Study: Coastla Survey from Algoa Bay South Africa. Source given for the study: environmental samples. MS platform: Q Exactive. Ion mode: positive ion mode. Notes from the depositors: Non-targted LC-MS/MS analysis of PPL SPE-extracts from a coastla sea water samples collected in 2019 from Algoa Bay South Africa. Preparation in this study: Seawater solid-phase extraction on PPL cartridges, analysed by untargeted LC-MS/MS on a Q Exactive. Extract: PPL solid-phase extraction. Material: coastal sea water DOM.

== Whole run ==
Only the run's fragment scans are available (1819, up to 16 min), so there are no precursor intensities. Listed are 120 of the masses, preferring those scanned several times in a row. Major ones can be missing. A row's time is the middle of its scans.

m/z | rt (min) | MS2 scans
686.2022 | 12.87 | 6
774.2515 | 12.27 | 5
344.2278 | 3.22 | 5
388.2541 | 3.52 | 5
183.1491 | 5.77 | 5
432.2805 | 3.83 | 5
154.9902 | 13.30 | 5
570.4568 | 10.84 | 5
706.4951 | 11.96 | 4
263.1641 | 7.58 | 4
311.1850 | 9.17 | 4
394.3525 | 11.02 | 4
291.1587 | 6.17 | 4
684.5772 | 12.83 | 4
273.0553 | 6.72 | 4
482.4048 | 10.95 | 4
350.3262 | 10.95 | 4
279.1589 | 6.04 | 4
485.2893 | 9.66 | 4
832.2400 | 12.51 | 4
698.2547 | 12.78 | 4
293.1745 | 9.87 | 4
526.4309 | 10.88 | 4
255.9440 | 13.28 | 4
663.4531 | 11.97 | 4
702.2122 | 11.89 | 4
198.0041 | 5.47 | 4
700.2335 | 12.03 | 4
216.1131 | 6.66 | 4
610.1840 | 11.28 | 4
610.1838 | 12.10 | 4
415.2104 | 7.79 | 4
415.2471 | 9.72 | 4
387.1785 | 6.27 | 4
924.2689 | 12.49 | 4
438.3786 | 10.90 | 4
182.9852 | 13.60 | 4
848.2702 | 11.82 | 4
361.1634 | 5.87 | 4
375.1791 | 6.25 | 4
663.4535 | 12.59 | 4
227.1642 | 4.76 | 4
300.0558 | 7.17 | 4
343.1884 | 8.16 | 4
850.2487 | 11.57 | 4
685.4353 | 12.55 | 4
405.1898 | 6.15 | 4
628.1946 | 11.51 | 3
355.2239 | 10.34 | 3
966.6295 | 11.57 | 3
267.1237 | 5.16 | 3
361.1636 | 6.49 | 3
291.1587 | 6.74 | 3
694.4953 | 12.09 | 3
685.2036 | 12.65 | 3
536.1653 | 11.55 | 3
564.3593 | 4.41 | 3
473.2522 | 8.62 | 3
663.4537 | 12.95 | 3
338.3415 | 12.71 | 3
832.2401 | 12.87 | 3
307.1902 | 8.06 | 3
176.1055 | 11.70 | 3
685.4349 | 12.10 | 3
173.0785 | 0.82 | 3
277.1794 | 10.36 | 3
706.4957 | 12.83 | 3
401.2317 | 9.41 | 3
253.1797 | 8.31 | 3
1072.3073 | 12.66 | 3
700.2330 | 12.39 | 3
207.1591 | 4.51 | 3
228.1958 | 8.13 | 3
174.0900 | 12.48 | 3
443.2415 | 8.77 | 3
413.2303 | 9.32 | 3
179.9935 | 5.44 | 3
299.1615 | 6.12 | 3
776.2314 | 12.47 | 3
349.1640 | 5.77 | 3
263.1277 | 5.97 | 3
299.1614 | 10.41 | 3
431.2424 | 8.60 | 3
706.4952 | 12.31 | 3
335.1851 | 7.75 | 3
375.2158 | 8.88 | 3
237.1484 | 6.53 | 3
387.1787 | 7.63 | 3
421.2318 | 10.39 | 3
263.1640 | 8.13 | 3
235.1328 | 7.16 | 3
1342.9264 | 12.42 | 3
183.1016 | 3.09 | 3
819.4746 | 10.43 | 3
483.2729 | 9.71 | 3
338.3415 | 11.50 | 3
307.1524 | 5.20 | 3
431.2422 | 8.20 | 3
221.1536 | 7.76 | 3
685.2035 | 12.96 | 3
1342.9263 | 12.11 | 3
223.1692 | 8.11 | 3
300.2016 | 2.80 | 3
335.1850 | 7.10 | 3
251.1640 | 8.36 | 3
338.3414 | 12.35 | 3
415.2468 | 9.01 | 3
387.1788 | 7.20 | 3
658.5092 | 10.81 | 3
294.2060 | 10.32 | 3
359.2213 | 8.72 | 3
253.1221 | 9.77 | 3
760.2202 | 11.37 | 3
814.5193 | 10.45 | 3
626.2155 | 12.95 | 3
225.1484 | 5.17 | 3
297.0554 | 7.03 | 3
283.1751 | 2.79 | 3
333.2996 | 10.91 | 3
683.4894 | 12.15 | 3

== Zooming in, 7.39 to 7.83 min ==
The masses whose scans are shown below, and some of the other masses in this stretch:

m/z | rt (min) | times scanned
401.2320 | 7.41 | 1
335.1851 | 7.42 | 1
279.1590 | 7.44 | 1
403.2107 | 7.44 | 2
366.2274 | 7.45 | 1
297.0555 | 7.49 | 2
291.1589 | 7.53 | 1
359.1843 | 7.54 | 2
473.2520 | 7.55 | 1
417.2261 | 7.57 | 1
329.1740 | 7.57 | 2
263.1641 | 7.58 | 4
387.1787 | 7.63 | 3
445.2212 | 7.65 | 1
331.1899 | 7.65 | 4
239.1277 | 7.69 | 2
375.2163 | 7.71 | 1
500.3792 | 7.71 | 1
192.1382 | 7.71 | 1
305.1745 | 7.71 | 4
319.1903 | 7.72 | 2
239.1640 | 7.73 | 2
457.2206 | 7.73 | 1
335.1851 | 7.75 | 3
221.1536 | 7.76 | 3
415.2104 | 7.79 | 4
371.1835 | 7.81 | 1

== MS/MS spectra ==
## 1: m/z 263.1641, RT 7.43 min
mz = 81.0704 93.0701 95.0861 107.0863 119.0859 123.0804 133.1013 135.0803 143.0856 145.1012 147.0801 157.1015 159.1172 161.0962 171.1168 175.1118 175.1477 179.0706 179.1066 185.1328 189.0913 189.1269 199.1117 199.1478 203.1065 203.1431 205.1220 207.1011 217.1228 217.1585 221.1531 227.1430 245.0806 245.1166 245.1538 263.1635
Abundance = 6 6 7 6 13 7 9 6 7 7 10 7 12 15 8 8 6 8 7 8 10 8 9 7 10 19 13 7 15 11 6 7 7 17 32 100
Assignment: Ion formula C16H23O3+; adduct and structure open. Estimated probability 1.00.
Peak formulas, by exact mass:
- 81.0704 C6H9+
- 93.0701 C7H9+
- 95.0861 C7H11+
- 107.0863 C8H11+
- 119.0859 C9H11+
- 123.0804 C8H11O+
- 143.0856 C11H11+
- 147.0801 C10H11O+
- 157.1015 C12H13+
- 161.0962 C11H13O+
- 171.1168 C13H15+ (loss of C3H8O3)
- 175.1118 C12H15O+ (loss of C4H8O2)
- 175.1477 C13H19+ (loss of C3H4O3)
- 179.0706 C10H11O3+ (loss of C6H12)
- 179.1066 C11H15O2+ (loss of C5H8O)
- 185.1328 C14H17+ (loss of C2H6O3)
- 189.0913 C12H13O2+ (loss of C4H10O)
- 189.1269 C13H17O+ (loss of C3H6O2)
- 199.1117 C14H15O+
- 199.1478 C15H19+ (loss of CH2O2 + H2O)
- 203.1065 C13H15O2+ (loss of C3H8O)
- 203.1431 C14H19O+ (loss of C2H4O2)
- 205.1220 C13H17O2+ (loss of C3H6O)
- 207.1011 C12H15O3+ (loss of C4H8)
- 217.1228 C14H17O2+ (loss of C2H6O)
- 217.1585 C15H21O+ (loss of CH2O2)
- 227.1430 C16H19O+ (loss of 2 H2O)
- 245.1538 C16H21O2+ (loss of H2O)
- 263.1635 C16H23O3+ precursor

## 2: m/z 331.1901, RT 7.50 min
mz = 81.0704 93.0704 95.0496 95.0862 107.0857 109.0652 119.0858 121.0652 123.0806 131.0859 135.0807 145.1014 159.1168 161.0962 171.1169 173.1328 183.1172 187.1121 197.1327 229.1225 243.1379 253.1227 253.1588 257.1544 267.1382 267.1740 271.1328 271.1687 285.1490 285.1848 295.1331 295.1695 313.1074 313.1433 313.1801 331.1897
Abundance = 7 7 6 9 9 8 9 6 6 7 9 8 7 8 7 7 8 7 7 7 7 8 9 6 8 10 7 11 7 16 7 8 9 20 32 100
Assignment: Ion formula C20H27O4+; adduct and structure open. Estimated probability 0.99.
Peak formulas, by exact mass:
- 81.0704 C6H9+
- 93.0704 C7H9+
- 95.0496 C6H7O+
- 95.0862 C7H11+
- 107.0857 C8H11+
- 109.0652 C7H9O+
- 119.0858 C9H11+
- 121.0652 C8H9O+
- 123.0806 C8H11O+
- 131.0859 C10H11+
- 161.0962 C11H13O+
- 171.1169 C13H15+
- 173.1328 C13H17+
- 183.1172 C14H15+
- 187.1121 C13H15O+
- 197.1327 C15H17+
- 229.1225 C15H17O2+
- 243.1379 C16H19O2+ (loss of C4H8O2)
- 253.1227 C17H17O2+
- 253.1588 C18H21O+ (loss of C2H6O3)
- 257.1544 C17H21O2+ (loss of C3H6O2)
- 267.1382 C18H19O2+
- 271.1328 C17H19O3+ (loss of C3H8O)
- 285.1490 C18H21O3+ (loss of C2H6O)
- 285.1848 C19H25O2+ (loss of CH2O2)
- 295.1695 C20H23O2+ (loss of 2 H2O)
- 313.1801 C20H25O3+ (loss of H2O)
- 331.1897 C20H27O4+ precursor

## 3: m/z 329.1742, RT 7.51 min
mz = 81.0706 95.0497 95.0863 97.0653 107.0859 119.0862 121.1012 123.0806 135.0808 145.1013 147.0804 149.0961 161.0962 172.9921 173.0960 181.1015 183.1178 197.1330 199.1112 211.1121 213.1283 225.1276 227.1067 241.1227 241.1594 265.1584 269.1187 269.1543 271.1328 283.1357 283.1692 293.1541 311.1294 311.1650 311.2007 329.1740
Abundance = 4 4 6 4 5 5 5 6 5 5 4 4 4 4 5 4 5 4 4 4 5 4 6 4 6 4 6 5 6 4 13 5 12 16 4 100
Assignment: Ion formula C20H25O4+; adduct and structure open. Estimated probability 0.99.
Peak formulas, by exact mass:
- 81.0706 C6H9+
- 95.0497 C6H7O+
- 95.0863 C7H11+
- 97.0653 C6H9O+
- 107.0859 C8H11+
- 119.0862 C9H11+
- 123.0806 C8H11O+
- 147.0804 C10H11O+
- 149.0961 C10H13O+
- 161.0962 C11H13O+
- 173.0960 C12H13O+
- 181.1015 C14H13+
- 183.1178 C14H15+
- 197.1330 C15H17+
- 211.1121 C15H15O+
- 213.1283 C15H17O+
- 225.1276 C16H17O+
- 227.1067 C15H15O2+
- 241.1227 C16H17O2+ (loss of C4H8O2)
- 241.1594 C17H21O+ (loss of C3H4O3)
- 265.1584 C19H21O+ (loss of CH2O2 + H2O)
- 269.1187 C17H17O3+ (loss of C3H8O)
- 269.1543 C18H21O2+ (loss of C2H4O2)
- 271.1328 C17H19O3+ (loss of C3H6O)
- 283.1692 C19H23O2+ (loss of CH2O2)
- 293.1541 C20H21O2+ (loss of 2 H2O)
- 311.1650 C20H23O3+ (loss of H2O)
- 329.1740 C20H25O4+ precursor

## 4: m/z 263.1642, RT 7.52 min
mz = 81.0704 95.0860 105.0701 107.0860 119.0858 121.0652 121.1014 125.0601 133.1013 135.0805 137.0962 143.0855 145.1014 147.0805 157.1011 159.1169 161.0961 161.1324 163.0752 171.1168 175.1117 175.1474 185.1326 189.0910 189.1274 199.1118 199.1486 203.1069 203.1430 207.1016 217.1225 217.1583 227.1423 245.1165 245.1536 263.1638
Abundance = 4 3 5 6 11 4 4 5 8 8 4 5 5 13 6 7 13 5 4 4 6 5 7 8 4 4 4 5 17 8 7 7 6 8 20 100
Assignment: Ion formula C16H23O3+; adduct and structure open. Estimated probability 1.00.
Peak formulas, by exact mass:
- 81.0704 C6H9+
- 95.0860 C7H11+
- 105.0701 C8H9+
- 107.0860 C8H11+
- 119.0858 C9H11+
- 121.0652 C8H9O+
- 125.0601 C7H9O2+
- 137.0962 C9H13O+
- 143.0855 C11H11+
- 147.0805 C10H11O+
- 157.1011 C12H13+
- 161.0961 C11H13O+
- 161.1324 C12H17+
- 163.0752 C10H11O2+
- 171.1168 C13H15+ (loss of C3H8O3)
- 175.1117 C12H15O+ (loss of C4H8O2)
- 185.1326 C14H17+ (loss of C2H6O3)
- 189.0910 C12H13O2+ (loss of C4H10O)
- 189.1274 C13H17O+ (loss of C3H6O2)
- 199.1118 C14H15O+
- 199.1486 C15H19+ (loss of CH2O2 + H2O)
- 203.1069 C13H15O2+ (loss of C3H8O)
- 203.1430 C14H19O+ (loss of C2H4O2)
- 207.1016 C12H15O3+ (loss of C4H8)
- 217.1225 C14H17O2+ (loss of C2H6O)
- 217.1583 C15H21O+ (loss of CH2O2)
- 245.1536 C16H21O2+ (loss of H2O)
- 263.1638 C16H23O3+ precursor

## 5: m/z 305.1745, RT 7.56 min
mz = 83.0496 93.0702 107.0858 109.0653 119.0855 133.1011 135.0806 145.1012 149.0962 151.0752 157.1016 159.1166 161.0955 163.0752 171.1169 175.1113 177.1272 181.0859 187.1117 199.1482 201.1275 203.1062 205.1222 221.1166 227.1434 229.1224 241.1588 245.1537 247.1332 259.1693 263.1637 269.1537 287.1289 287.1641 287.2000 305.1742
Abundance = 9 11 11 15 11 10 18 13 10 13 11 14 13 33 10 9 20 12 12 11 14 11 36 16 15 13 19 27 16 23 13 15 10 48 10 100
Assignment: Ion formula C18H25O4+; adduct and structure open. Estimated probability 1.00.
Peak formulas, by exact mass:
- 83.0496 C5H7O+
- 93.0702 C7H9+
- 107.0858 C8H11+
- 109.0653 C7H9O+
- 119.0855 C9H11+
- 149.0962 C10H13O+
- 151.0752 C9H11O2+
- 157.1016 C12H13+
- 161.0955 C11H13O+
- 163.0752 C10H11O2+
- 171.1169 C13H15+
- 175.1113 C12H15O+
- 177.1272 C12H17O+
- 181.0859 C10H13O3+
- 187.1117 C13H15O+
- 199.1482 C15H19+
- 201.1275 C14H17O+
- 203.1062 C13H15O2+
- 205.1222 C13H17O2+
- 227.1434 C16H19O+ (loss of C2H6O3)
- 229.1224 C15H17O2+ (loss of C3H8O2)
- 241.1588 C17H21O+ (loss of CH2O2 + H2O)
- 245.1537 C16H21O2+ (loss of C2H4O2)
- 247.1332 C15H19O3+ (loss of C3H6O)
- 259.1693 C17H23O2+ (loss of CH2O2)
- 269.1537 C18H21O2+ (loss of 2 H2O)
- 287.1641 C18H23O3+ (loss of H2O)
- 305.1742 C18H25O4+ precursor

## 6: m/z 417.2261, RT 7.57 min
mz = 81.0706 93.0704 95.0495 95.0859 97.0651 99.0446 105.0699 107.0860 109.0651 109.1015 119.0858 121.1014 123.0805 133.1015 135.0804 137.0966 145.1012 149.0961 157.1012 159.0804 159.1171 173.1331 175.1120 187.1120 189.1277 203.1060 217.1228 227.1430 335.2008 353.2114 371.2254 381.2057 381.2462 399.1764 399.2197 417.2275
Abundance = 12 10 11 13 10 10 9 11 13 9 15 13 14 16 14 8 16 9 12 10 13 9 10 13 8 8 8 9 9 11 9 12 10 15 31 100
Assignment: Ion formula probably C24H33O6+. Estimated probability 0.84.
Peak formulas, by exact mass:
- 81.0706 C6H9+
- 93.0704 C7H9+
- 95.0495 C6H7O+
- 95.0859 C7H11+
- 97.0651 C6H9O+
- 99.0446 C5H7O2+
- 105.0699 C8H9+
- 107.0860 C8H11+
- 109.0651 C7H9O+
- 109.1015 C8H13+
- 119.0858 C9H11+
- 123.0805 C8H11O+
- 137.0966 C9H13O+
- 149.0961 C10H13O+
- 157.1012 C12H13+
- 159.0804 C11H11O+
- 173.1331 C13H17+
- 175.1120 C12H15O+
- 187.1120 C13H15O+
- 189.1277 C13H17O+
- 217.1228 C14H17O2+
- 227.1430 C16H19O+
- 335.2008 C23H27O2+
- 353.2114 C23H29O3+ (loss of CH2O2 + H2O)
- 381.2057 C24H29O4+ (loss of 2 H2O)
- 417.2275 C24H33O6+ precursor

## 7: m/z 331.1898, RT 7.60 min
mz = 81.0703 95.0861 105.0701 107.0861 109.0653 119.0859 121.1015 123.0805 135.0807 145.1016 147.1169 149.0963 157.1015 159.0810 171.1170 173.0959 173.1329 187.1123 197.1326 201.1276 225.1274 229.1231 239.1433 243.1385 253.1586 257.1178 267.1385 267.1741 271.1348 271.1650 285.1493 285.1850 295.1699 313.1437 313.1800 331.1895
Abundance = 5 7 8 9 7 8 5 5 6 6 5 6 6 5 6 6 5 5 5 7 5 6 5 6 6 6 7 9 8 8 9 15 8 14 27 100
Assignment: Ion formula C20H27O4+; adduct and structure open. Estimated probability 1.00.
Peak formulas, by exact mass:
- 81.0703 C6H9+
- 95.0861 C7H11+
- 105.0701 C8H9+
- 107.0861 C8H11+
- 109.0653 C7H9O+
- 119.0859 C9H11+
- 123.0805 C8H11O+
- 147.1169 C11H15+
- 149.0963 C10H13O+
- 157.1015 C12H13+
- 159.0810 C11H11O+
- 171.1170 C13H15+
- 173.0959 C12H13O+
- 173.1329 C13H17+
- 187.1123 C13H15O+
- 197.1326 C15H17+
- 201.1276 C14H17O+
- 225.1274 C16H17O+
- 229.1231 C15H17O2+
- 239.1433 C17H19O+ (loss of C3H8O3)
- 243.1385 C16H19O2+ (loss of C4H8O2)
- 253.1586 C18H21O+ (loss of C2H6O3)
- 257.1178 C16H17O3+ (loss of C4H10O)
- 267.1385 C18H19O2+
- 267.1741 C19H23O+ (loss of CH2O2 + H2O)
- 285.1493 C18H21O3+ (loss of C2H6O)
- 285.1850 C19H25O2+ (loss of CH2O2)
- 295.1699 C20H23O2+ (loss of 2 H2O)
- 313.1800 C20H25O3+ (loss of H2O)
- 331.1895 C20H27O4+ precursor

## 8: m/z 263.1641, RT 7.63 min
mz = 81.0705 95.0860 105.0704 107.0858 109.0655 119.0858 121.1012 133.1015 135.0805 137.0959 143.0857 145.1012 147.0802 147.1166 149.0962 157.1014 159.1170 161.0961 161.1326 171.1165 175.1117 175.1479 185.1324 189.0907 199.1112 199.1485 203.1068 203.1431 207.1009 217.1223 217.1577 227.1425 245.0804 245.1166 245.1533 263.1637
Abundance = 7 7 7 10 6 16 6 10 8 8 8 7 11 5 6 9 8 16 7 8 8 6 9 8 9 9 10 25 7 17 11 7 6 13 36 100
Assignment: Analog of Damsin (C=C1C(=O)OC2C1CCC(C)C1CCC(=O)C12C); mass difference +14.0157, +CH2. That gives C16H22O3 ([M+H]+). The link is tentative.
Peak formulas, by exact mass:
- 81.0705 C6H9+
- 95.0860 C7H11+
- 105.0704 C8H9+
- 107.0858 C8H11+
- 109.0655 C7H9O+
- 119.0858 C9H11+
- 137.0959 C9H13O+
- 143.0857 C11H11+
- 147.0802 C10H11O+
- 147.1166 C11H15+
- 149.0962 C10H13O+
- 157.1014 C12H13+
- 161.0961 C11H13O+
- 161.1326 C12H17+
- 171.1165 C13H15+ (loss of C3H8O3)
- 175.1117 C12H15O+ (loss of C4H8O2)
- 175.1479 C13H19+ (loss of C3H4O3)
- 185.1324 C14H17+ (loss of C2H6O3)
- 189.0907 C12H13O2+ (loss of C4H10O)
- 199.1485 C15H19+ (loss of CH2O2 + H2O)
- 203.1068 C13H15O2+ (loss of C3H8O)
- 203.1431 C14H19O+ (loss of C2H4O2)
- 245.1533 C16H21O2+ (loss of H2O)
- 263.1637 C16H23O3+ precursor

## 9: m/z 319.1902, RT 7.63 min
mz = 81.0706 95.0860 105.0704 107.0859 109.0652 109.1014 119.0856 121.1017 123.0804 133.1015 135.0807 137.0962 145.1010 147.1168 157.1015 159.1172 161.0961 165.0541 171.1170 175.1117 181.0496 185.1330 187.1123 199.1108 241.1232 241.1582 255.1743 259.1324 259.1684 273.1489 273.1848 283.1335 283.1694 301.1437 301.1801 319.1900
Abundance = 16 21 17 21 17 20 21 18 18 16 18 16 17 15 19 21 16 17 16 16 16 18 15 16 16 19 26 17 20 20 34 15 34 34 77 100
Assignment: Ion formula C19H27O4+; adduct and structure open. Estimated probability 1.00.
Peak formulas, by exact mass:
- 81.0706 C6H9+
- 95.0860 C7H11+
- 105.0704 C8H9+
- 107.0859 C8H11+
- 109.0652 C7H9O+
- 109.1014 C8H13+
- 119.0856 C9H11+
- 123.0804 C8H11O+
- 137.0962 C9H13O+
- 147.1168 C11H15+
- 157.1015 C12H13+
- 161.0961 C11H13O+
- 165.0541 C9H9O3+
- 171.1170 C13H15+
- 175.1117 C12H15O+
- 181.0496 C9H9O4+
- 185.1330 C14H17+
- 187.1123 C13H15O+
- 241.1232 C16H17O2+
- 255.1743 C18H23O+ (loss of CH2O2 + H2O)
- 273.1489 C17H21O3+ (loss of C2H6O)
- 273.1848 C18H25O2+ (loss of CH2O2)
- 283.1694 C19H23O2+ (loss of 2 H2O)
- 301.1801 C19H25O3+ (loss of H2O)
- 319.1900 C19H27O4+ precursor

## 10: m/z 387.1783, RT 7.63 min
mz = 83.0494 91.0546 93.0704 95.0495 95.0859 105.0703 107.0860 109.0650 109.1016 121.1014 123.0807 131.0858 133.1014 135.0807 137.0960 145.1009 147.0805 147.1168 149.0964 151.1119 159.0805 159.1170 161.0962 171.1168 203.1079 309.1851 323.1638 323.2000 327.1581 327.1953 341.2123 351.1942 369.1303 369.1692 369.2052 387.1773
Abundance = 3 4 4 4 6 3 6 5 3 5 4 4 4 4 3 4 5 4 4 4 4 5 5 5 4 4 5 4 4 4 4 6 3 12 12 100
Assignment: Ion C20H28NaO6+, likely [M+Na]+ of C20H28O6; structure open. This scan alone may not settle the call. Estimated probability 0.84.
Peak formulas, by exact mass:
- 83.0494 C5H7O+
- 91.0546 C7H7+
- 93.0704 C7H9+
- 95.0495 C6H7O+
- 95.0859 C7H11+
- 105.0703 C8H9+
- 107.0860 C8H11+
- 109.0650 C7H9O+
- 109.1016 C8H13+
- 123.0807 C8H11O+
- 131.0858 C10H11+
- 137.0960 C9H13O+
- 147.0805 C10H11O+
- 147.1168 C11H15+
- 149.0964 C10H13O+
- 151.1119 C10H15O+
- 159.0805 C11H11O+
- 161.0962 C11H13O+
- 171.1168 C13H15+
- 203.1079 C13H15O2+
- 327.1581 C18H24NaO4+ (loss of C2H4O2)
- 369.1692 C20H26NaO5+ (loss of H2O)
- 387.1773 C20H28NaO6+ precursor

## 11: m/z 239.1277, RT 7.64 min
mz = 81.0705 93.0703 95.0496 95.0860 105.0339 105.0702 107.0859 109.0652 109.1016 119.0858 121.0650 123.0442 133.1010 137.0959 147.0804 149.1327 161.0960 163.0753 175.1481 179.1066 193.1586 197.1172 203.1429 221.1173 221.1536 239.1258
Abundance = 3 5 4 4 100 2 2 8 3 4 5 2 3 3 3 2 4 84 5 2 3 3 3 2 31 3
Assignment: Ion C13H19O4+, likely [M+H]+ of C13H18O4; structure open. Estimated probability 0.94.
Peak formulas, by exact mass:
- 93.0703 C7H9+
- 105.0339 C7H5O+
- 109.0652 C7H9O+
- 121.0650 C8H9O+
- 163.0753 C10H11O2+ (loss of C3H8O2)
- 239.1258 C13H19O4+ precursor

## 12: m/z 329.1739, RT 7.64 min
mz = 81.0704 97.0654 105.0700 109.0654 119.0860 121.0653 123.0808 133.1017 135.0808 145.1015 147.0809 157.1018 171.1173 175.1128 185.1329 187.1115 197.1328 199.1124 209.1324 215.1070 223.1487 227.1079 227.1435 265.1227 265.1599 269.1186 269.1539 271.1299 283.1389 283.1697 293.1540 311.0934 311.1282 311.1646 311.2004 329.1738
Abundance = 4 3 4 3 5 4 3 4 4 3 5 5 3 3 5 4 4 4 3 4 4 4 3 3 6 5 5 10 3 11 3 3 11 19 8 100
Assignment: Ion formula C20H25O4+; adduct and structure open. Estimated probability 0.93.
Peak formulas, by exact mass:
- 81.0704 C6H9+
- 97.0654 C6H9O+
- 105.0700 C8H9+
- 109.0654 C7H9O+
- 119.0860 C9H11+
- 121.0653 C8H9O+
- 123.0808 C8H11O+
- 147.0809 C10H11O+
- 157.1018 C12H13+
- 171.1173 C13H15+
- 175.1128 C12H15O+
- 185.1329 C14H17+
- 187.1115 C13H15O+
- 197.1328 C15H17+
- 199.1124 C14H15O+
- 209.1324 C16H17+
- 215.1070 C14H15O2+
- 223.1487 C17H19+
- 227.1079 C15H15O2+
- 227.1435 C16H19O+
- 265.1227 C18H17O2+
- 265.1599 C19H21O+ (loss of CH2O2 + H2O)
- 269.1186 C17H17O3+ (loss of C3H8O)
- 269.1539 C18H21O2+ (loss of C2H4O2)
- 283.1697 C19H23O2+ (loss of CH2O2)
- 293.1540 C20H21O2+ (loss of 2 H2O)
- 311.1646 C20H23O3+ (loss of H2O)
- 329.1738 C20H25O4+ precursor

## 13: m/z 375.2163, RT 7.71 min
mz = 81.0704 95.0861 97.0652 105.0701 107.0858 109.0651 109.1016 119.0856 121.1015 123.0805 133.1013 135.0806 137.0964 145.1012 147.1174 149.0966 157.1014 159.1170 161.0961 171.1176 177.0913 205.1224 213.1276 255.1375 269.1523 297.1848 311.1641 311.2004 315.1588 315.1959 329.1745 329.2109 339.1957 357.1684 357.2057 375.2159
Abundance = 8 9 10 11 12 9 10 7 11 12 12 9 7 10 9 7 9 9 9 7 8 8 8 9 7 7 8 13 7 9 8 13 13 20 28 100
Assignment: Ion C22H31O5+, likely [M+H]+ of C22H30O5; structure open. Estimated probability 0.71.
Peak formulas, by exact mass:
- 81.0704 C6H9+
- 95.0861 C7H11+
- 97.0652 C6H9O+
- 105.0701 C8H9+
- 107.0858 C8H11+
- 109.0651 C7H9O+
- 109.1016 C8H13+
- 119.0856 C9H11+
- 123.0805 C8H11O+
- 137.0964 C9H13O+
- 147.1174 C11H15+
- 149.0966 C10H13O+
- 157.1014 C12H13+
- 161.0961 C11H13O+
- 171.1176 C13H15+
- 177.0913 C11H13O2+
- 205.1224 C13H17O2+
- 213.1276 C15H17O+
- 297.1848 C20H25O2+ (loss of C2H6O3)
- 311.1641 C20H23O3+
- 311.2004 C21H27O2+ (loss of CH2O2 + H2O)
- 315.1959 C20H27O3+ (loss of C2H4O2)
- 329.1745 C20H25O4+ (loss of C2H6O)
- 329.2109 C21H29O3+ (loss of CH2O2)
- 339.1957 C22H27O3+ (loss of 2 H2O)
- 357.2057 C22H29O4+ (loss of H2O)
- 375.2159 C22H31O5+ precursor

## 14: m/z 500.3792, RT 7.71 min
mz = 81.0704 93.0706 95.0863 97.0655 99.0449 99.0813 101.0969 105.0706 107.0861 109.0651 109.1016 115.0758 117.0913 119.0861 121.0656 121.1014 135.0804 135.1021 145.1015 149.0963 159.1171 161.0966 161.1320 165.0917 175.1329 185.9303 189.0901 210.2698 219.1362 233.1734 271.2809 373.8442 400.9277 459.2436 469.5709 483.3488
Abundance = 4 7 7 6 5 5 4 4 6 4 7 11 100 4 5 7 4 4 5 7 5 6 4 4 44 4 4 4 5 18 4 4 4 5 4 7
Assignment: [M+NH4]+ of C24H50O9, probably PPG (8), CC(O)COC(C)COC(C)COC(C)COC(C)COC(C)COC(C)COC(C)CO. Estimated probability 0.71. Class: Organooxygen compounds.
Structure candidates for C24H50O9 [M+NH4]+, most likely first:
- 71% PPG (8), CC(O)COC(C)COC(C)COC(C)COC(C)COC(C)COC(C)COC(C)CO
- 5% OCCCOCCCOCCCOCCCOCCCOCCCOCCCOCCCO
- 4% CC(O)COC(C)COC(C)COC(C)COCC(C)OCC(C)OCC(C)OCC(C)O
- 20% not listed
Peak formulas, by exact mass:
- 81.0704 C6H9+
- 93.0706 C7H9+
- 95.0863 C7H11+
- 97.0655 C6H9O+
- 99.0449 C5H7O2+
- 99.0813 C6H11O+
- 101.0969 C6H13O+
- 107.0861 C8H11+
- 109.1016 C8H13+
- 115.0758 C6H11O2+
- 117.0913 C6H13O2+
- 121.0656 C8H9O+
- 135.1021 C6H15O3+
- 149.0963 C10H13O+
- 161.0966 C11H13O+
- 175.1329 C9H19O3+

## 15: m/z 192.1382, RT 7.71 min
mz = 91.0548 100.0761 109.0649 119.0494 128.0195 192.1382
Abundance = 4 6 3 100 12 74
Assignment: Ion formula C12H18NO+; adduct and structure open. Estimated probability 1.00. Class: Benzene and substituted derivatives.
Peak formulas, by exact mass:
- 100.0761 C5H10NO+ (loss of C7H8)
- 119.0494 C8H7O+ (loss of C4H11N)
- 192.1382 C12H18NO+ precursor

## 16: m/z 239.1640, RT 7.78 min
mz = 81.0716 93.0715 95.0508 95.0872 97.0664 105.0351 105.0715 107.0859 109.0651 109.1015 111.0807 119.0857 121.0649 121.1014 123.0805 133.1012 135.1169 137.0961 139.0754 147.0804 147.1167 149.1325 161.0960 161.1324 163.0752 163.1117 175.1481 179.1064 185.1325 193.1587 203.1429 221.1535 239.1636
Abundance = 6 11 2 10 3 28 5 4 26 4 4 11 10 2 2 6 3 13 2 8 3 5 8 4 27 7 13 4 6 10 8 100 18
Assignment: Ion C14H23O3+, likely [M+H]+ of C14H22O3; structure open. Estimated probability 0.87.
Peak formulas, by exact mass:
- 109.0651 C7H9O+
- 109.1015 C8H13+
- 119.0857 C9H11+
- 121.0649 C8H9O+
- 137.0961 C9H13O+
- 149.1325 C11H17+ (loss of C3H6O3)
- 161.0960 C11H13O+
- 163.1117 C11H15O+ (loss of C3H8O2)
- 175.1481 C13H19+ (loss of CH2O2 + H2O)
- 179.1064 C11H15O2+ (loss of C3H8O)
- 185.1325 C14H17+ (loss of 3 H2O)
- 193.1587 C13H21O+ (loss of CH2O2)
- 203.1429 C14H19O+ (loss of 2 H2O)
- 221.1535 C14H21O2+ (loss of H2O)
- 239.1636 C14H23O3+ precursor

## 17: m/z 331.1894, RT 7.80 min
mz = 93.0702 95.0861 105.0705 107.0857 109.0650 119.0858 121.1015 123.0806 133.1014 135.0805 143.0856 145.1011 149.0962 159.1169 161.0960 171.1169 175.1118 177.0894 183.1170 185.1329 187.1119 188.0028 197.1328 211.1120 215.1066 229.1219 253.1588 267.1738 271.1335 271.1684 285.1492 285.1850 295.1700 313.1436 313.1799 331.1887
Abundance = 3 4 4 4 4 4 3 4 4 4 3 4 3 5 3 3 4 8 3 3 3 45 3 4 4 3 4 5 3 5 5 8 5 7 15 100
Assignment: Neutral losses: H2O to 313.1799, 2 H2O to 295.1700, CH2O2 to 285.1850, CH2O2 + H2O to 267.1738. Small ions: 171.1169 C13H15+, 161.0960 C11H13O+, 149.0962 C10H13O+, 143.0856 C11H11+, 123.0806 C8H11O+, 119.0858 C9H11+, 109.0650 C7H9O+, 107.0857 C8H11+, 105.0705 C8H9+, 95.0861 C7H11+, 93.0702 C7H9+.

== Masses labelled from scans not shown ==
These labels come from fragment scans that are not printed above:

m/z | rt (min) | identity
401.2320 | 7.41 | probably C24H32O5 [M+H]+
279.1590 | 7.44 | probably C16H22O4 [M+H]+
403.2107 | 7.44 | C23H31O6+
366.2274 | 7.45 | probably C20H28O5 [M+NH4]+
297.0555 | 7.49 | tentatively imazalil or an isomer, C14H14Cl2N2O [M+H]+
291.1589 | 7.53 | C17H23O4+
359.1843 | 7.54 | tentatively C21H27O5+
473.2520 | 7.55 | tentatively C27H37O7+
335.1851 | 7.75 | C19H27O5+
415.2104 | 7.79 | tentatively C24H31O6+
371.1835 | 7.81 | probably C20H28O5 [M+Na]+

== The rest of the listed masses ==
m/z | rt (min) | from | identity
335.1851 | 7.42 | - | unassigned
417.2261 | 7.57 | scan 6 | tentatively C24H33O6+
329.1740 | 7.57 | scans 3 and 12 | C20H25O4+
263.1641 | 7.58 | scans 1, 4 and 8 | probably C16H22O3 [M+H]+
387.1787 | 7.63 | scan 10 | probably C20H28O6 [M+Na]+
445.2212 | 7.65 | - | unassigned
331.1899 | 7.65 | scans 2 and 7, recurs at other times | C20H27O4+ (perhaps background, or a peak's tail)
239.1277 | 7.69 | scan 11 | probably C13H18O4 [M+H]+
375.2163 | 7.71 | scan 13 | probably C22H30O5 [M+H]+
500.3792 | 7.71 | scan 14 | likely PPG (8), C24H50O9 [M+NH4]+, usually a lab contaminant
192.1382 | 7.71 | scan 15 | C12H18NO+
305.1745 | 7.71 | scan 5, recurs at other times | C18H25O4+ (perhaps background, or a peak's tail)
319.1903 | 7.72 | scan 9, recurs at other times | C19H27O4+ (perhaps background, or a peak's tail)
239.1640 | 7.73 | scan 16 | probably C14H22O3 [M+H]+
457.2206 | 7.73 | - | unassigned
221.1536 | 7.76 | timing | probably [M+H-H2O]+ of the molecule that gives 239.1640 (C14H22O3)

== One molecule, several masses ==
- At 7.73 min, 2 masses probably come from one molecule, C14H22O3: 239.1640 [M+H]+ and 221.1536 [M+H-H2O]+.